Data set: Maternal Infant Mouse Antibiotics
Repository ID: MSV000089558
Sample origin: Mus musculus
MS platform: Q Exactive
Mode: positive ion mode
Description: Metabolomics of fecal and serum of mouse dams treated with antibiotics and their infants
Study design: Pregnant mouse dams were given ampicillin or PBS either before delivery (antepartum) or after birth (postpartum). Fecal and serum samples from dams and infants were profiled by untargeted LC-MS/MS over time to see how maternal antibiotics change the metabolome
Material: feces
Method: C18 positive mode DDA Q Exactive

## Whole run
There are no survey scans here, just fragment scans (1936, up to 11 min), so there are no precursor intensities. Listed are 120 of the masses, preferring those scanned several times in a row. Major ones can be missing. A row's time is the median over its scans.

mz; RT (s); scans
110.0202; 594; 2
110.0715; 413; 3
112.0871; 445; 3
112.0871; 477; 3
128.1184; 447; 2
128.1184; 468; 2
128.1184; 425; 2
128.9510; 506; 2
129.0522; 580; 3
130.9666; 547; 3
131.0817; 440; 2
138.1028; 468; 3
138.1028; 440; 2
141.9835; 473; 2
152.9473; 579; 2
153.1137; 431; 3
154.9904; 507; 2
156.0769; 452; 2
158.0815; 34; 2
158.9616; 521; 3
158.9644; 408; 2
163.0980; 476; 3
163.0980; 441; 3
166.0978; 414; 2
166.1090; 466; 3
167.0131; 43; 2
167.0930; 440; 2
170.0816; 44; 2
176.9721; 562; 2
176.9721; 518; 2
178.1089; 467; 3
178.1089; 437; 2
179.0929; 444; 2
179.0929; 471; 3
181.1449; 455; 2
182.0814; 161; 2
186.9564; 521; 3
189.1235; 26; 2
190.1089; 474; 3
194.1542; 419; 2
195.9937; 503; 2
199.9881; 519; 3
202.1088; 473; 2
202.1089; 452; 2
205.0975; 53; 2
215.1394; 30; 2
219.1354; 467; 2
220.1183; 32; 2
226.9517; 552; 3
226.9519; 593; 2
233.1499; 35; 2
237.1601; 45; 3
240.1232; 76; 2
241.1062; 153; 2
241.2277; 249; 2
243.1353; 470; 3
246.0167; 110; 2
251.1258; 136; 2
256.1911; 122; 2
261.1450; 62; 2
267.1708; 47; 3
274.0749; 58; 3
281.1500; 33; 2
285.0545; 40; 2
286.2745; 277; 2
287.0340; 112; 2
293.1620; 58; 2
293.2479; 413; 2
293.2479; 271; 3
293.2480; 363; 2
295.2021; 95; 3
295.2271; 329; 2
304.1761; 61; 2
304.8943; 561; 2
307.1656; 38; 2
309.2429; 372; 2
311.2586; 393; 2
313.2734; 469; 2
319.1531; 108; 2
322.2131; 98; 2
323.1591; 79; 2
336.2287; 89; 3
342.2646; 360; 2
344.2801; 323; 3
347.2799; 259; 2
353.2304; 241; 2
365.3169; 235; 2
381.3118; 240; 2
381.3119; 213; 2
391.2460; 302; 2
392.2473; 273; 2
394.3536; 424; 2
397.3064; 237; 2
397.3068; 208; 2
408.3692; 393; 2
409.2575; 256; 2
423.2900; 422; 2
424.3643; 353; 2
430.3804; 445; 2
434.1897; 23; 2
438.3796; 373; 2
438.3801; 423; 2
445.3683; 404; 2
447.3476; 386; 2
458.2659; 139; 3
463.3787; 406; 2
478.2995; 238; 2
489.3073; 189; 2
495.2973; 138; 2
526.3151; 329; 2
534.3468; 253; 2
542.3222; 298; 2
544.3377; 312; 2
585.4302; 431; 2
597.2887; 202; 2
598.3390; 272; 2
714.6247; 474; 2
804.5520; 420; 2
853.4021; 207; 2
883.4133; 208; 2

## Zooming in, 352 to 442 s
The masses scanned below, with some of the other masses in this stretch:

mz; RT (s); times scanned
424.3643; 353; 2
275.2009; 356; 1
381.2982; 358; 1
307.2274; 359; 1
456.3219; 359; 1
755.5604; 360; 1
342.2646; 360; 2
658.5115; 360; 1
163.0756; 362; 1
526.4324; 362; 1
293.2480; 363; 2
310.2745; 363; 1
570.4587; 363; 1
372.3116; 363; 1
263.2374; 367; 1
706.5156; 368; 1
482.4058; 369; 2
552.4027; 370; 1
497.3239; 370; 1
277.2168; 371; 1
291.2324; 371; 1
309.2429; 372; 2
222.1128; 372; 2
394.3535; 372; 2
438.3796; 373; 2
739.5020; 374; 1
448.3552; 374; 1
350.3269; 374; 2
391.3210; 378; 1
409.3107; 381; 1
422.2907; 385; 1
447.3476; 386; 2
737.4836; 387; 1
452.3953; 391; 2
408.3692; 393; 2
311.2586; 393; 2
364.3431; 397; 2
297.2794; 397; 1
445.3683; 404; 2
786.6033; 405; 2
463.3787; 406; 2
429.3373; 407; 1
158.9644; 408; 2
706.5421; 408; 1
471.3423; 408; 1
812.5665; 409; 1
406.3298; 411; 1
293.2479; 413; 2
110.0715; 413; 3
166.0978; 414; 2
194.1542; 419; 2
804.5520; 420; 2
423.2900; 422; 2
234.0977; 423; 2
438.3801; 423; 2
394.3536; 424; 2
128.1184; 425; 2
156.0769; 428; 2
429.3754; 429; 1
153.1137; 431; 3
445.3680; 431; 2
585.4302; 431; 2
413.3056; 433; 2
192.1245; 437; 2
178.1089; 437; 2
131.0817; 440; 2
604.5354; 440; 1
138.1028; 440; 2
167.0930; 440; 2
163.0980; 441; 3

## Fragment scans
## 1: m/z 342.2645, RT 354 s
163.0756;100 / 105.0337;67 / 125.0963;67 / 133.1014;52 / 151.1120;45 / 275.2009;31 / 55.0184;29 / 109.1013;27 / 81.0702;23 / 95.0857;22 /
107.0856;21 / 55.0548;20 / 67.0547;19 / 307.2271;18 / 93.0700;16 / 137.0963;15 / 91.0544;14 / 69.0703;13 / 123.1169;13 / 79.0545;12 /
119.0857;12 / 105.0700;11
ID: The ion is C19H36NO4+.
Peak formulas, by exact mass: 55.0184 = C3H3O+ | 55.0548 = C4H7+ | 67.0547 = C5H7+ | 69.0703 = C5H9+ | 79.0545 = C6H7+ | 81.0702 = C6H9+ | 91.0544 = C7H7+ | 93.0700 = C7H9+ | 95.0857 = C7H11+ | 105.0337 = C7H5O+ | 105.0700 = C8H9+ | 107.0856 = C8H11+ | 109.1013 = C8H13+ | 119.0857 = C9H11+ | 123.1169 = C9H15+ | 125.0963 = C8H13O+ | 133.1014 = C10H13+ | 137.0963 = C9H13O+ | 151.1120 = C10H15O+ | 163.0756 = C10H11O2+ | 275.2009 = C18H27O2+ | 307.2271 = C19H31O3+ (H2O + NH3 lost)

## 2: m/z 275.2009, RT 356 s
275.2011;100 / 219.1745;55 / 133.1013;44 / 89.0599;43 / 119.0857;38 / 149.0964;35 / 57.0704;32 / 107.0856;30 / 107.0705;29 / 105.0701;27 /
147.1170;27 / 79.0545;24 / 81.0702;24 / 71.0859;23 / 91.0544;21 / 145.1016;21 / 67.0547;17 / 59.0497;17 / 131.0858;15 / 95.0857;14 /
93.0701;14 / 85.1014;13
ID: The ion is C18H27O2+.
Peak formulas, by exact mass: 57.0704 = C4H9+ | 59.0497 = C3H7O+ | 67.0547 = C5H7+ | 71.0859 = C5H11+ | 79.0545 = C6H7+ | 81.0702 = C6H9+ | 85.1014 = C6H13+ | 91.0544 = C7H7+ | 93.0701 = C7H9+ | 95.0857 = C7H11+ | 105.0701 = C8H9+ | 107.0856 = C8H11+ | 119.0857 = C9H11+ | 131.0858 = C10H11+ | 133.1013 = C10H13+ | 145.1016 = C11H13+ | 147.1170 = C11H15+ | 149.0964 = C10H13O+ | 219.1745 = C15H23O+ (C3H4O lost) | 275.2011 = precursor

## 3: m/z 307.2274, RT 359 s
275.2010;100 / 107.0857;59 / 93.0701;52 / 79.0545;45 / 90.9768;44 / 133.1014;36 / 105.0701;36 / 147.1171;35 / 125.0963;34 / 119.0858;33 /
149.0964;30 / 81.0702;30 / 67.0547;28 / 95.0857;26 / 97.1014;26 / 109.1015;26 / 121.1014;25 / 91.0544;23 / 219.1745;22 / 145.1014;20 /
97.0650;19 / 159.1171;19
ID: The ion is C19H31O3+.
Peak formulas, by exact mass: 67.0547 = C5H7+ | 79.0545 = C6H7+ | 81.0702 = C6H9+ | 91.0544 = C7H7+ | 93.0701 = C7H9+ | 95.0857 = C7H11+ | 97.0650 = C6H9O+ | 97.1014 = C7H13+ | 105.0701 = C8H9+ | 107.0857 = C8H11+ | 109.1015 = C8H13+ | 119.0858 = C9H11+ | 125.0963 = C8H13O+ | 133.1014 = C10H13+ | 145.1014 = C11H13+ | 147.1171 = C11H15+ | 149.0964 = C10H13O+ | 159.1171 = C12H15+ | 219.1745 = C15H23O+ (C4H8O2 lost) | 275.2010 = C18H27O2+ (CH4O lost)

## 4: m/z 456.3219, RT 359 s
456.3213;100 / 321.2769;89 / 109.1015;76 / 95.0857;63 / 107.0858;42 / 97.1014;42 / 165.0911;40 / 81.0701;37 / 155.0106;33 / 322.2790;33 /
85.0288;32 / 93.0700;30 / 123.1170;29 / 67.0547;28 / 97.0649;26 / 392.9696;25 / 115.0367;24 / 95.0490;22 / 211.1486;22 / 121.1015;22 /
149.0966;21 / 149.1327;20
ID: Small ions: 149.1327 C11H17+, 149.0966 C10H13O+, 123.1170 C9H15+, 109.1015 C8H13+, 107.0858 C8H11+, 97.1014 C7H13+, 97.0649 C6H9O+, 95.0857 C7H11+, 95.0490 C6H7O+, 93.0700 C7H9+, 85.0288 C4H5O2+, 81.0701 C6H9+, 67.0547 C5H7+.

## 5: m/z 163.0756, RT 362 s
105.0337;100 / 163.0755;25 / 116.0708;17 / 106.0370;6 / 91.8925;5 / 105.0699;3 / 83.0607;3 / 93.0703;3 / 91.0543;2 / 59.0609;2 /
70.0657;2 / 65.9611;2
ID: The ion is C10H11O2+.
Structure candidates for C10H10O2 [M+H]+, most likely first: Benzoylacetone, CC(=O)CC(=O)c1ccccc1: 0.48 | Allyl benzoate, C=CCOC(=O)c1ccccc1: 0.10 | not listed: 0.42
Peak formulas, by exact mass: 105.0337 = C7H5O+ (C3H6O lost) | 163.0755 = precursor

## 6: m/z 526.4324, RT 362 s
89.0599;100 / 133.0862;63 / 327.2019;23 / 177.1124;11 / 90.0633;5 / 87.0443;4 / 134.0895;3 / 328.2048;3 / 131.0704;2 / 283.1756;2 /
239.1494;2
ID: C27H60NO8+; most likely C27H56O8 as [M+NH4]+. No structure assigned. Likely class: Organooxygen compounds.
Structure candidates for C27H56O8 [M+NH4]+, most likely first: CCCCCCCCCCCCCOCCOCCOCCOCCOCCOCCOCCO: 0.19 | CCCCCCCCCCCC(C)OCCOCCOCCOCCOCCOCCOCCO (in silico): 0.10 | not listed: 0.71
Peak formulas, by exact mass: 327.2019 = C14H31O8+

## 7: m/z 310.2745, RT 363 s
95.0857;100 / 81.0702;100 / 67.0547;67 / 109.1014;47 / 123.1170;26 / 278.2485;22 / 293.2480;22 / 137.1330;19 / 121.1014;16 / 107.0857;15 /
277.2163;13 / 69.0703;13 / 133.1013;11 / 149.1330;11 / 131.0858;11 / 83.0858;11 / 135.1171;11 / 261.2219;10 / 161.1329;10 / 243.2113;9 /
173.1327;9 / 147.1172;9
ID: The ion is C19H36NO2+.
Peak formulas, by exact mass: 67.0547 = C5H7+ | 69.0703 = C5H9+ | 81.0702 = C6H9+ | 83.0858 = C6H11+ | 95.0857 = C7H11+ | 107.0857 = C8H11+ | 109.1014 = C8H13+ | 123.1170 = C9H15+ | 131.0858 = C10H11+ | 133.1013 = C10H13+ | 135.1171 = C10H15+ | 137.1330 = C10H17+ | 147.1172 = C11H15+ | 149.1330 = C11H17+ | 161.1329 = C12H17+ | 243.2113 = C18H27+ | 261.2219 = C18H29O+ | 278.2485 = C18H32NO+ (CH4O lost) | 293.2480 = C19H33O2+ (NH3 lost)

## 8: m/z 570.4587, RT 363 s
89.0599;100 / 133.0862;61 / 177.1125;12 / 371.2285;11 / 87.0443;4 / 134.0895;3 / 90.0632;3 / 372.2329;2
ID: C29H64NO9+; most likely C29H60O9 as [M+NH4]+. No structure assigned. Likely class: Organooxygen compounds.
Structure candidates for C29H60O9 [M+NH4]+, most likely first: CCCCCCCCCCCC(C)OCCOCCOCCOCCOCCOCCOCCOCCO: 0.26 | CCCCCCCCCCCCCOCCOCCOCCOCCOCCOCCOCCOCCO: 0.14 | CCCCCCCCCCC(CC)OCCOCCOCCOCCOCCOCCOCCOCCO (in silico): 0.04 | CCCCCCC(CCCCCC)OCCOCCOCCOCCOCCOCCOCCOCCO (in silico): 0.03 | not listed: 0.53
Peak formulas, by exact mass: 87.0443 = C4H7O2+ | 89.0599 = C4H9O2+ | 133.0862 = C6H13O3+ | 177.1125 = C8H17O4+ | 371.2285 = C16H35O9+

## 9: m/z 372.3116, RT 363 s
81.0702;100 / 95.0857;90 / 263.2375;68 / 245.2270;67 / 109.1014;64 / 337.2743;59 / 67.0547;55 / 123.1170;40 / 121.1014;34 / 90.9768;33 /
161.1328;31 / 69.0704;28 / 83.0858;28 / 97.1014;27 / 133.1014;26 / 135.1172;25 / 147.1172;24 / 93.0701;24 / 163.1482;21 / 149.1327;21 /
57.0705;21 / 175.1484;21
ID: Level 3: C21H38O4 | [M+NH4]+ | MG 18:2 or isomer. (monoacylglycerol).
Peak formulas, by exact mass: 81.0702 = C6H9+ | 83.0858 = C6H11+ | 93.0701 = C7H9+ | 95.0857 = C7H11+ | 97.1014 = C7H13+ | 109.1014 = C8H13+ | 123.1170 = C9H15+ | 133.1014 = C10H13+ | 135.1172 = C10H15+ | 147.1172 = C11H15+ | 149.1327 = C11H17+ | 161.1328 = C12H17+ | 163.1482 = C12H19+ | 175.1484 = C13H19+ | 245.2270 = C18H29+ | 263.2375 = C18H31O+ | 337.2743 = C21H37O3+ (H2O + NH3 lost)

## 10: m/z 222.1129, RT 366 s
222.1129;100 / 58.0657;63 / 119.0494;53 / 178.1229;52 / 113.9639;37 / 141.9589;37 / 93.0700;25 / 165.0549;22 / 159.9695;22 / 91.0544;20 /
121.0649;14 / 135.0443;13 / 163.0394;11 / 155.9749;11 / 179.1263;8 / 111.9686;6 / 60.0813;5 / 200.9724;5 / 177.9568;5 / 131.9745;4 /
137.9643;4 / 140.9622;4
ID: The ion is C12H16NO3+.
Peak formulas, by exact mass: 58.0657 = C3H8N+ | 60.0813 = C3H10N+ | 91.0544 = C7H7+ | 93.0700 = C7H9+ | 119.0494 = C8H7O+ | 121.0649 = C8H9O+ | 135.0443 = C8H7O2+ (C4H9NO lost) | 163.0394 = C9H7O3+ (C3H9N lost) | 165.0549 = C9H9O3+ (C3H7N lost) | 178.1229 = C11H16NO+ (CO2 lost) | 222.1129 = precursor

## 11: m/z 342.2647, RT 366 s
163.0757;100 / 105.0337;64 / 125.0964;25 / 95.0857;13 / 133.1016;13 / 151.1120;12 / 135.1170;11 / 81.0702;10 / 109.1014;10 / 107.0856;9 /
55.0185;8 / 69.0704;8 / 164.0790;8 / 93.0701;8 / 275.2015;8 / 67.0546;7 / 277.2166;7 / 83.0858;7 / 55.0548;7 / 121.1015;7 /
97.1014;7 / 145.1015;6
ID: The ion is C19H36NO4+.
Peak formulas, by exact mass: 55.0185 = C3H3O+ | 55.0548 = C4H7+ | 67.0546 = C5H7+ | 69.0704 = C5H9+ | 81.0702 = C6H9+ | 83.0858 = C6H11+ | 93.0701 = C7H9+ | 95.0857 = C7H11+ | 97.1014 = C7H13+ | 105.0337 = C7H5O+ | 107.0856 = C8H11+ | 109.1014 = C8H13+ | 125.0964 = C8H13O+ | 133.1016 = C10H13+ | 135.1170 = C10H15+ | 145.1015 = C11H13+ | 151.1120 = C10H15O+ | 163.0757 = C10H11O2+ | 275.2015 = C18H27O2+ | 277.2166 = C18H29O2+

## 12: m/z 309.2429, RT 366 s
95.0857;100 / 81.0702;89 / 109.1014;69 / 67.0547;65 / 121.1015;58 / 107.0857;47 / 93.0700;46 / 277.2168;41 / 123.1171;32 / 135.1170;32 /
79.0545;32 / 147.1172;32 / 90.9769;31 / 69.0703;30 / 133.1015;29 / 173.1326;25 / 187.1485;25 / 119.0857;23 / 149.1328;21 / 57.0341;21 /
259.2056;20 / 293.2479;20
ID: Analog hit: FA 18:3 methyl ester | [M+H]+ | delta +15.9949 | +O. 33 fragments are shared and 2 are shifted. Ion C19H33O3+, neutral C19H32O3. Likely change: an extra oxygen (hydroxylated or oxidized form). The link is tentative.
Peak formulas, by exact mass: 67.0547 = C5H7+ | 69.0703 = C5H9+ | 79.0545 = C6H7+ | 81.0702 = C6H9+ | 93.0700 = C7H9+ | 95.0857 = C7H11+ | 107.0857 = C8H11+ | 109.1014 = C8H13+ | 119.0857 = C9H11+ | 123.1171 = C9H15+ | 133.1015 = C10H13+ | 135.1170 = C10H15+ | 147.1172 = C11H15+ | 149.1328 = C11H17+ | 277.2168 = C18H29O2+ (CH4O lost)

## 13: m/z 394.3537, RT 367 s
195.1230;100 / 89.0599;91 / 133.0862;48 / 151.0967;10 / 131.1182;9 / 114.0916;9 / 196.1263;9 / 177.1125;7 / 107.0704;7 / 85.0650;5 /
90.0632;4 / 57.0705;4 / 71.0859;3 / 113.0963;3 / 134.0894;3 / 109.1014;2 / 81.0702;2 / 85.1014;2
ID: C21H48NO5+; most likely C21H44O5 as [M+NH4]+. No structure assigned. Likely class: Organooxygen compounds.
Structure candidates for C21H44O5 [M+NH4]+, most likely first: 2-[2-[2-(2-tridecoxyethoxy)ethoxy]ethoxy]ethanol, CCCCCCCCCCCCCOCCOCCOCCOCCO: 0.13 | 2-[2-[2-(2-tridecan-7-yloxyethoxy)ethoxy]ethoxy]ethanol, CCCCCCC(CCCCCC)OCCOCCOCCOCCO: 0.06 | CCCCCCCCCCCC(C)OCCOCCOCCOCCO (in silico): 0.04 | not listed: 0.77
Peak formulas, by exact mass: 85.0650 = C5H9O+ | 107.0704 = C4H11O3+ | 151.0967 = C6H15O4+ | 195.1230 = C8H19O5+

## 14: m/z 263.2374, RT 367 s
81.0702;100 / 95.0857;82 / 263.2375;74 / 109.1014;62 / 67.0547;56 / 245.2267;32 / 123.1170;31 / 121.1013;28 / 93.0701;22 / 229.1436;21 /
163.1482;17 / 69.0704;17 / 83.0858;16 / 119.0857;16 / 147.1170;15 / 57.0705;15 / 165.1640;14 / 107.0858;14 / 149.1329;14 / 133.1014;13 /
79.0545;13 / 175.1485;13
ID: The ion is C18H31O+. Likely class: Fatty Acyls.
Peak formulas, by exact mass: 57.0705 = C4H9+ | 67.0547 = C5H7+ | 69.0704 = C5H9+ | 79.0545 = C6H7+ | 81.0702 = C6H9+ | 83.0858 = C6H11+ | 93.0701 = C7H9+ | 95.0857 = C7H11+ | 107.0858 = C8H11+ | 109.1014 = C8H13+ | 119.0857 = C9H11+ | 123.1170 = C9H15+ | 133.1014 = C10H13+ | 147.1170 = C11H15+ | 149.1329 = C11H17+ | 163.1482 = C12H19+ | 165.1640 = C12H21+ (C6H10O lost) | 175.1485 = C13H19+ (C5H12O lost) | 245.2267 = C18H29+ (H2O lost) | 263.2375 = precursor

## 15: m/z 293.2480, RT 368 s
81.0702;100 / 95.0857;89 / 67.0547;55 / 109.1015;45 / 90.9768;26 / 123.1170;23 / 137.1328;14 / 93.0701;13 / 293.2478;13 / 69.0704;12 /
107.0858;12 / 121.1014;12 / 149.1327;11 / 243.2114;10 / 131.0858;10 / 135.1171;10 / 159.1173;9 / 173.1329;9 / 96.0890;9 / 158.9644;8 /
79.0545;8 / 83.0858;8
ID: The ion is C19H33O2+. Likely class: Fatty Acyls.
Peak formulas, by exact mass: 67.0547 = C5H7+ | 69.0704 = C5H9+ | 79.0545 = C6H7+ | 81.0702 = C6H9+ | 83.0858 = C6H11+ | 93.0701 = C7H9+ | 95.0857 = C7H11+ | 107.0858 = C8H11+ | 109.1015 = C8H13+ | 123.1170 = C9H15+ | 131.0858 = C10H11+ | 135.1171 = C10H15+ | 137.1328 = C10H17+ | 149.1327 = C11H17+ | 159.1173 = C12H15+ | 243.2114 = C18H27+ | 293.2478 = precursor

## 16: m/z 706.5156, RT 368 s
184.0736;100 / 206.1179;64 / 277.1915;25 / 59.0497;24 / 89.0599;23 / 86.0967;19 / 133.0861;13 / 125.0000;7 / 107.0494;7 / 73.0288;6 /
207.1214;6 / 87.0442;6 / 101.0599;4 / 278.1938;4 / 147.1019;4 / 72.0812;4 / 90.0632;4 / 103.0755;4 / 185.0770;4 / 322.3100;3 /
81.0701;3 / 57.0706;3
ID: Small ions: 133.0861 C6H13O3+, 107.0494 C7H7O+, 89.0599 C4H9O2+, 87.0442 C4H7O2+, 86.0967 C5H12N+, 73.0288 C3H5O2+, 59.0497 C3H7O+. Possible markers: 89.0599 (polyethylene glycol unit).

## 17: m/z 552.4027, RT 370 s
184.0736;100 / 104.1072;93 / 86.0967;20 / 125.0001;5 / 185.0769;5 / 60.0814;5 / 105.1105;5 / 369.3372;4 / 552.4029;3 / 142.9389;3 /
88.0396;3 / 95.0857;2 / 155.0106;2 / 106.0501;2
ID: Fragments are those of a lysophosphatidylcholine. Mass fits LPC 20:0, C28H58NO7P, as [M+H]+.
Peak formulas, by exact mass: 60.0814 = C3H10N+ | 86.0967 = C5H12N+ | 104.1072 = C5H14NO+ | 125.0001 = C2H6O4P+ | 184.0736 = C5H15NO4P+ | 369.3372 = C23H45O3+ | 552.4029 = precursor

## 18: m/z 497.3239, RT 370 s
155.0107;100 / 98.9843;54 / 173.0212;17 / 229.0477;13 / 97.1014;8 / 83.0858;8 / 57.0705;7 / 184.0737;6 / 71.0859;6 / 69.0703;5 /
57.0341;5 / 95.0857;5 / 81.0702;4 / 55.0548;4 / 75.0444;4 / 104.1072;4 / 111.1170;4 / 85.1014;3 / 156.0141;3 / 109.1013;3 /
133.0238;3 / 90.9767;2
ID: [M+H]+ of LPG O-18:1, C24H49O8P.
Peak formulas, by exact mass: 55.0548 = C4H7+ | 57.0341 = C3H5O+ | 57.0705 = C4H9+ | 69.0703 = C5H9+ | 71.0859 = C5H11+ | 81.0702 = C6H9+ | 83.0858 = C6H11+ | 95.0857 = C7H11+ | 97.1014 = C7H13+ | 98.9843 = H4O4P+ | 155.0107 = C3H8O5P+ | 173.0212 = C3H10O6P+ | 229.0477 = C6H14O7P+

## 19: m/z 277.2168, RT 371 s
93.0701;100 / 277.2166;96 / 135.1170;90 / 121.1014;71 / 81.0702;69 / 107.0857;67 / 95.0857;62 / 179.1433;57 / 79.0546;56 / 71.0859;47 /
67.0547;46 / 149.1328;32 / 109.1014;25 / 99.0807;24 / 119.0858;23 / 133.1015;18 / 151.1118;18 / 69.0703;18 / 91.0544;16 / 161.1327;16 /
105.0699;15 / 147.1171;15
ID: The ion is C18H29O2+.
Peak formulas, by exact mass: 67.0547 = C5H7+ | 69.0703 = C5H9+ | 71.0859 = C5H11+ | 79.0546 = C6H7+ | 81.0702 = C6H9+ | 91.0544 = C7H7+ | 93.0701 = C7H9+ | 95.0857 = C7H11+ | 99.0807 = C6H11O+ | 105.0699 = C8H9+ | 107.0857 = C8H11+ | 109.1014 = C8H13+ | 119.0858 = C9H11+ | 133.1015 = C10H13+ | 135.1170 = C10H15+ | 147.1171 = C11H15+ | 149.1328 = C11H17+ | 151.1118 = C10H15O+ | 161.1327 = C12H17+ | 179.1433 = C12H19O+ (C6H10O lost) | 277.2166 = precursor

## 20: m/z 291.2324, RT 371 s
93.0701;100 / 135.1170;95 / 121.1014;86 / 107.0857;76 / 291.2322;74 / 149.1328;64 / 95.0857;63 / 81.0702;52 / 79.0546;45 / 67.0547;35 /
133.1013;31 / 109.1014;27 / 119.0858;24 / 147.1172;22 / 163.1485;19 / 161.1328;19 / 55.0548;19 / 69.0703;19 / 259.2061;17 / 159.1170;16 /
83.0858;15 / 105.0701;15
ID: Elutes with scan 12, and the two masses fit one molecule, C19H32O3, as [M+H]+ there and [M+H-H2O]+ here. That would make the ion C19H31O2+.
Peak formulas, by exact mass: 55.0548 = C4H7+ | 67.0547 = C5H7+ | 69.0703 = C5H9+ | 79.0546 = C6H7+ | 81.0702 = C6H9+ | 83.0858 = C6H11+ | 93.0701 = C7H9+ | 95.0857 = C7H11+ | 105.0701 = C8H9+ | 107.0857 = C8H11+ | 109.1014 = C8H13+ | 119.0858 = C9H11+ | 133.1013 = C10H13+ | 135.1170 = C10H15+ | 147.1172 = C11H15+ | 149.1328 = C11H17+ | 159.1170 = C12H15+ | 161.1328 = C12H17+ | 163.1485 = C12H19+ | 259.2061 = C18H27O+ (CH4O lost) | 291.2322 = precursor

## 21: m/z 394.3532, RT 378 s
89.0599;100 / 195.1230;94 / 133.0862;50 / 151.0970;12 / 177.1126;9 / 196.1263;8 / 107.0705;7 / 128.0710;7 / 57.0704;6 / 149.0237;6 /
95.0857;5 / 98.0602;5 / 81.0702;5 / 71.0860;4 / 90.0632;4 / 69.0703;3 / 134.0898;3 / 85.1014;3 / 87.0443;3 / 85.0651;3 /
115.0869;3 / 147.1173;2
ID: C21H48NO5+; most likely C21H44O5 as [M+NH4]+. No structure assigned. Likely class: Organooxygen compounds.
Structure candidates for C21H44O5 [M+NH4]+, most likely first: 2-[2-[2-(2-tridecoxyethoxy)ethoxy]ethoxy]ethanol, CCCCCCCCCCCCCOCCOCCOCCOCCO: 0.13 | 2-[2-[2-(2-tridecan-7-yloxyethoxy)ethoxy]ethoxy]ethanol, CCCCCCC(CCCCCC)OCCOCCOCCOCCO: 0.06 | CCCCCCCCCCCC(C)OCCOCCOCCOCCO (in silico): 0.04 | not listed: 0.77
Peak formulas, by exact mass: 57.0704 = C4H9+ | 71.0860 = C5H11+ | 81.0702 = C6H9+ | 95.0857 = C7H11+ | 107.0705 = C4H11O3+ | 151.0970 = C6H15O4+ | 195.1230 = C8H19O5+

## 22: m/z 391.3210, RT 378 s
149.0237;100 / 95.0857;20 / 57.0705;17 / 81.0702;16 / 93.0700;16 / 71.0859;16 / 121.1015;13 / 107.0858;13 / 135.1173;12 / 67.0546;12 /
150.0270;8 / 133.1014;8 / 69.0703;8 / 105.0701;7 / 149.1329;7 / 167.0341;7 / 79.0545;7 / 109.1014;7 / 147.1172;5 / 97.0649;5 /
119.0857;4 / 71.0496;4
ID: The ion is C25H43O3+.
Peak formulas, by exact mass: 57.0705 = C4H9+ | 67.0546 = C5H7+ | 69.0703 = C5H9+ | 71.0496 = C4H7O+ | 71.0859 = C5H11+ | 79.0545 = C6H7+ | 81.0702 = C6H9+ | 93.0700 = C7H9+ | 95.0857 = C7H11+ | 97.0649 = C6H9O+ | 105.0701 = C8H9+ | 107.0858 = C8H11+ | 109.1014 = C8H13+ | 119.0857 = C9H11+ | 133.1014 = C10H13+ | 135.1173 = C10H15+ | 147.1172 = C11H15+ | 149.1329 = C11H17+

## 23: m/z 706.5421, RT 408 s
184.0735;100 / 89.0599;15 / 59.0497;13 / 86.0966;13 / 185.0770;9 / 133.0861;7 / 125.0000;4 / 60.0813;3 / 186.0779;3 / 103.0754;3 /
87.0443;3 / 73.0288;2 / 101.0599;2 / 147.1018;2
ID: A weak lead: PC 30:0, C38H76NO8P, [M+H]+.
Peak formulas, by exact mass: 59.0497 = C3H7O+ | 86.0966 = C5H12N+ | 125.0000 = C2H6O4P+ | 184.0735 = C5H15NO4P+

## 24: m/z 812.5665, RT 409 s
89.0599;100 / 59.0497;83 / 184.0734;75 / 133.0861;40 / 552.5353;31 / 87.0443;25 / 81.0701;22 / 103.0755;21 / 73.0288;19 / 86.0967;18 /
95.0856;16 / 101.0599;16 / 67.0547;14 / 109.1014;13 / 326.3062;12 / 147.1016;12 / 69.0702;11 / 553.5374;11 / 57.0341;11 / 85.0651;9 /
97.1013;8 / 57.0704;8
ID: C41H83NO12P+; most likely C41H82NO12P as [M+H]+. No structure assigned. Likely class: Sphingolipids.
Peak formulas, by exact mass: 57.0341 = C3H5O+ | 57.0704 = C4H9+ | 59.0497 = C3H7O+ | 67.0547 = C5H7+ | 69.0702 = C5H9+ | 73.0288 = C3H5O2+ | 81.0701 = C6H9+ | 85.0651 = C5H9O+ | 86.0967 = C5H12N+ | 87.0443 = C4H7O2+ | 95.0856 = C7H11+ | 97.1013 = C7H13+ | 101.0599 = C5H9O2+ | 103.0755 = C5H11O2+ | 109.1014 = C8H13+ | 147.1016 = C7H15O3+ | 184.0734 = C5H15NO4P+ | 326.3062 = C20H40NO2+ | 552.5353 = C35H70NO3+

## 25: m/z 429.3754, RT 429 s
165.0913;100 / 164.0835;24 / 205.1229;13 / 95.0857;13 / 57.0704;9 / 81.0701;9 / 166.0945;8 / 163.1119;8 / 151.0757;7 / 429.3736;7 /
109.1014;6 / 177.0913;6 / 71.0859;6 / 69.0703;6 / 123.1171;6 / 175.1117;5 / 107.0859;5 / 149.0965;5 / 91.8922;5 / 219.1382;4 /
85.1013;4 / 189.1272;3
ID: Small ions: 165.0913 C10H13O2+, 163.1119 C11H15O+, 151.0757 C9H11O2+, 123.1171 C9H15+, 109.1014 C8H13+, 95.0857 C7H11+, 81.0701 C6H9+, 71.0859 C5H11+, 69.0703 C5H9+, 57.0704 C4H9+.

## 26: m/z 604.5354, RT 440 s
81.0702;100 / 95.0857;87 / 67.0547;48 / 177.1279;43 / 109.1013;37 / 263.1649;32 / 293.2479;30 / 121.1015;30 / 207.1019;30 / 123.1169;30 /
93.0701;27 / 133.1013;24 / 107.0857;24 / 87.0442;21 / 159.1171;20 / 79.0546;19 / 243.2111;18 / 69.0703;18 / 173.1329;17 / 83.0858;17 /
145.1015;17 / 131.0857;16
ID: Small ions: 173.1329 C13H17+, 159.1171 C12H15+, 145.1015 C11H13+, 133.1013 C10H13+, 131.0857 C10H11+, 123.1169 C9H15+, 109.1013 C8H13+, 107.0857 C8H11+, 95.0857 C7H11+, 93.0701 C7H9+, 87.0442 C4H7O2+, 83.0858 C6H11+, 81.0702 C6H9+, 79.0546 C6H7+, 69.0703 C5H9+, 67.0547 C5H7+.

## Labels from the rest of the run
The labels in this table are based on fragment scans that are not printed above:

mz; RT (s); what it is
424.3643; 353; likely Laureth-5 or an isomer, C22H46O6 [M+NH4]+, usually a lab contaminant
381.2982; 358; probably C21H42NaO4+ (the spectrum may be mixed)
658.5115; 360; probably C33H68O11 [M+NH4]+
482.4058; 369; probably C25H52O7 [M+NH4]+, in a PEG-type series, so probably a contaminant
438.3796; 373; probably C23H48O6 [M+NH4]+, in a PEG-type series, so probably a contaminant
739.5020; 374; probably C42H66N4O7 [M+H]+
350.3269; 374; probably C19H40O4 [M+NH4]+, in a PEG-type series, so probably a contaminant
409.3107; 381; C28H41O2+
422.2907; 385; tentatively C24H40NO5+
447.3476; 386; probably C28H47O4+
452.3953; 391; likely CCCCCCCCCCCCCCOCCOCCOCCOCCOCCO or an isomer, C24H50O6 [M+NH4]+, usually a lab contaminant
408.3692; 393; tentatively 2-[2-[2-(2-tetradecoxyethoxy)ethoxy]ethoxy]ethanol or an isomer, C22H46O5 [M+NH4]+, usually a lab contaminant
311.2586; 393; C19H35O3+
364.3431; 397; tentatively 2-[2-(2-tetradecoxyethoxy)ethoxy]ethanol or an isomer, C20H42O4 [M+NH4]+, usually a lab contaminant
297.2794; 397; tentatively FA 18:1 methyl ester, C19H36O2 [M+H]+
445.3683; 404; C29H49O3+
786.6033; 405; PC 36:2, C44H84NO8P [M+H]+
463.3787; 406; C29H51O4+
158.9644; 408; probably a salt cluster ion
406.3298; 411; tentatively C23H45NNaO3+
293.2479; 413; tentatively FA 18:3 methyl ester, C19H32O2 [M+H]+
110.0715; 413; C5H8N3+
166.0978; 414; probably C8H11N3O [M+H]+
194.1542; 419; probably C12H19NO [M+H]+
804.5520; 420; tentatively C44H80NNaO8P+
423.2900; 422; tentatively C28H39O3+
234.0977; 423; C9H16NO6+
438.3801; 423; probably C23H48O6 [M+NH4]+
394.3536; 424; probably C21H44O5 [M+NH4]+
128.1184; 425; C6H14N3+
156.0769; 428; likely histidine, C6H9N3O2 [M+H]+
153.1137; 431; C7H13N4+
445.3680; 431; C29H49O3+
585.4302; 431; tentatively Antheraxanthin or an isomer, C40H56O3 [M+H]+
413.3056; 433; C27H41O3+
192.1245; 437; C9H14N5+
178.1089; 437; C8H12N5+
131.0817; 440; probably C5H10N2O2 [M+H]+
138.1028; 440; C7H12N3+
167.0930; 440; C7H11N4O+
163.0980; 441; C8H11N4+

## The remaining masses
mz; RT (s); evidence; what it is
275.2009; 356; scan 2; C18H27O2+
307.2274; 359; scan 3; C19H31O3+
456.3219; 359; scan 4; unknown
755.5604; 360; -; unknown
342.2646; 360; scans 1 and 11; C19H36NO4+
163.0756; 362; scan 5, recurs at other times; C10H11O2+ (perhaps background, or a peak's tail)
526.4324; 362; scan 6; probably C27H56O8 [M+NH4]+, in a PEG-type series, so probably a contaminant
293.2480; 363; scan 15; C19H33O2+
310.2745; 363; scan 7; C19H36NO2+
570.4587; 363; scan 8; probably C29H60O9 [M+NH4]+, in a PEG-type series, so probably a contaminant
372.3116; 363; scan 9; tentatively MG 18:2 or an isomer, C21H38O4 [M+NH4]+
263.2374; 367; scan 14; C18H31O+
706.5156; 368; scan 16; unknown
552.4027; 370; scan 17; LPC 20:0, C28H58NO7P [M+H]+
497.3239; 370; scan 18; LPG O-18:1, C24H49O8P [M+H]+
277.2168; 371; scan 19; C18H29O2+
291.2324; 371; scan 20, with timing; probably [M+H-H2O]+ of the molecule that gives 309.2429 (C19H32O3)
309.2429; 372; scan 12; probably C19H32O3 [M+H]+
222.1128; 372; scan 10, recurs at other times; C12H16NO3+ (perhaps background, or a peak's tail)
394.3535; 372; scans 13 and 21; probably C21H44O5 [M+NH4]+, in a PEG-type series, so probably a contaminant
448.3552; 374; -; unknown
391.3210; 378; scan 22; C25H43O3+
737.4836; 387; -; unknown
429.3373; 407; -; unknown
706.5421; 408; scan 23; tentatively PC 30:0, C38H76NO8P [M+H]+
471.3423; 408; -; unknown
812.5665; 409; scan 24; probably C41H82NO12P [M+H]+
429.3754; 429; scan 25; unknown
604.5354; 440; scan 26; unknown

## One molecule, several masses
- At 372 s, 2 masses probably come from one molecule, C19H32O3: 309.2429 [M+H]+ and 291.2324 [M+H-H2O]+.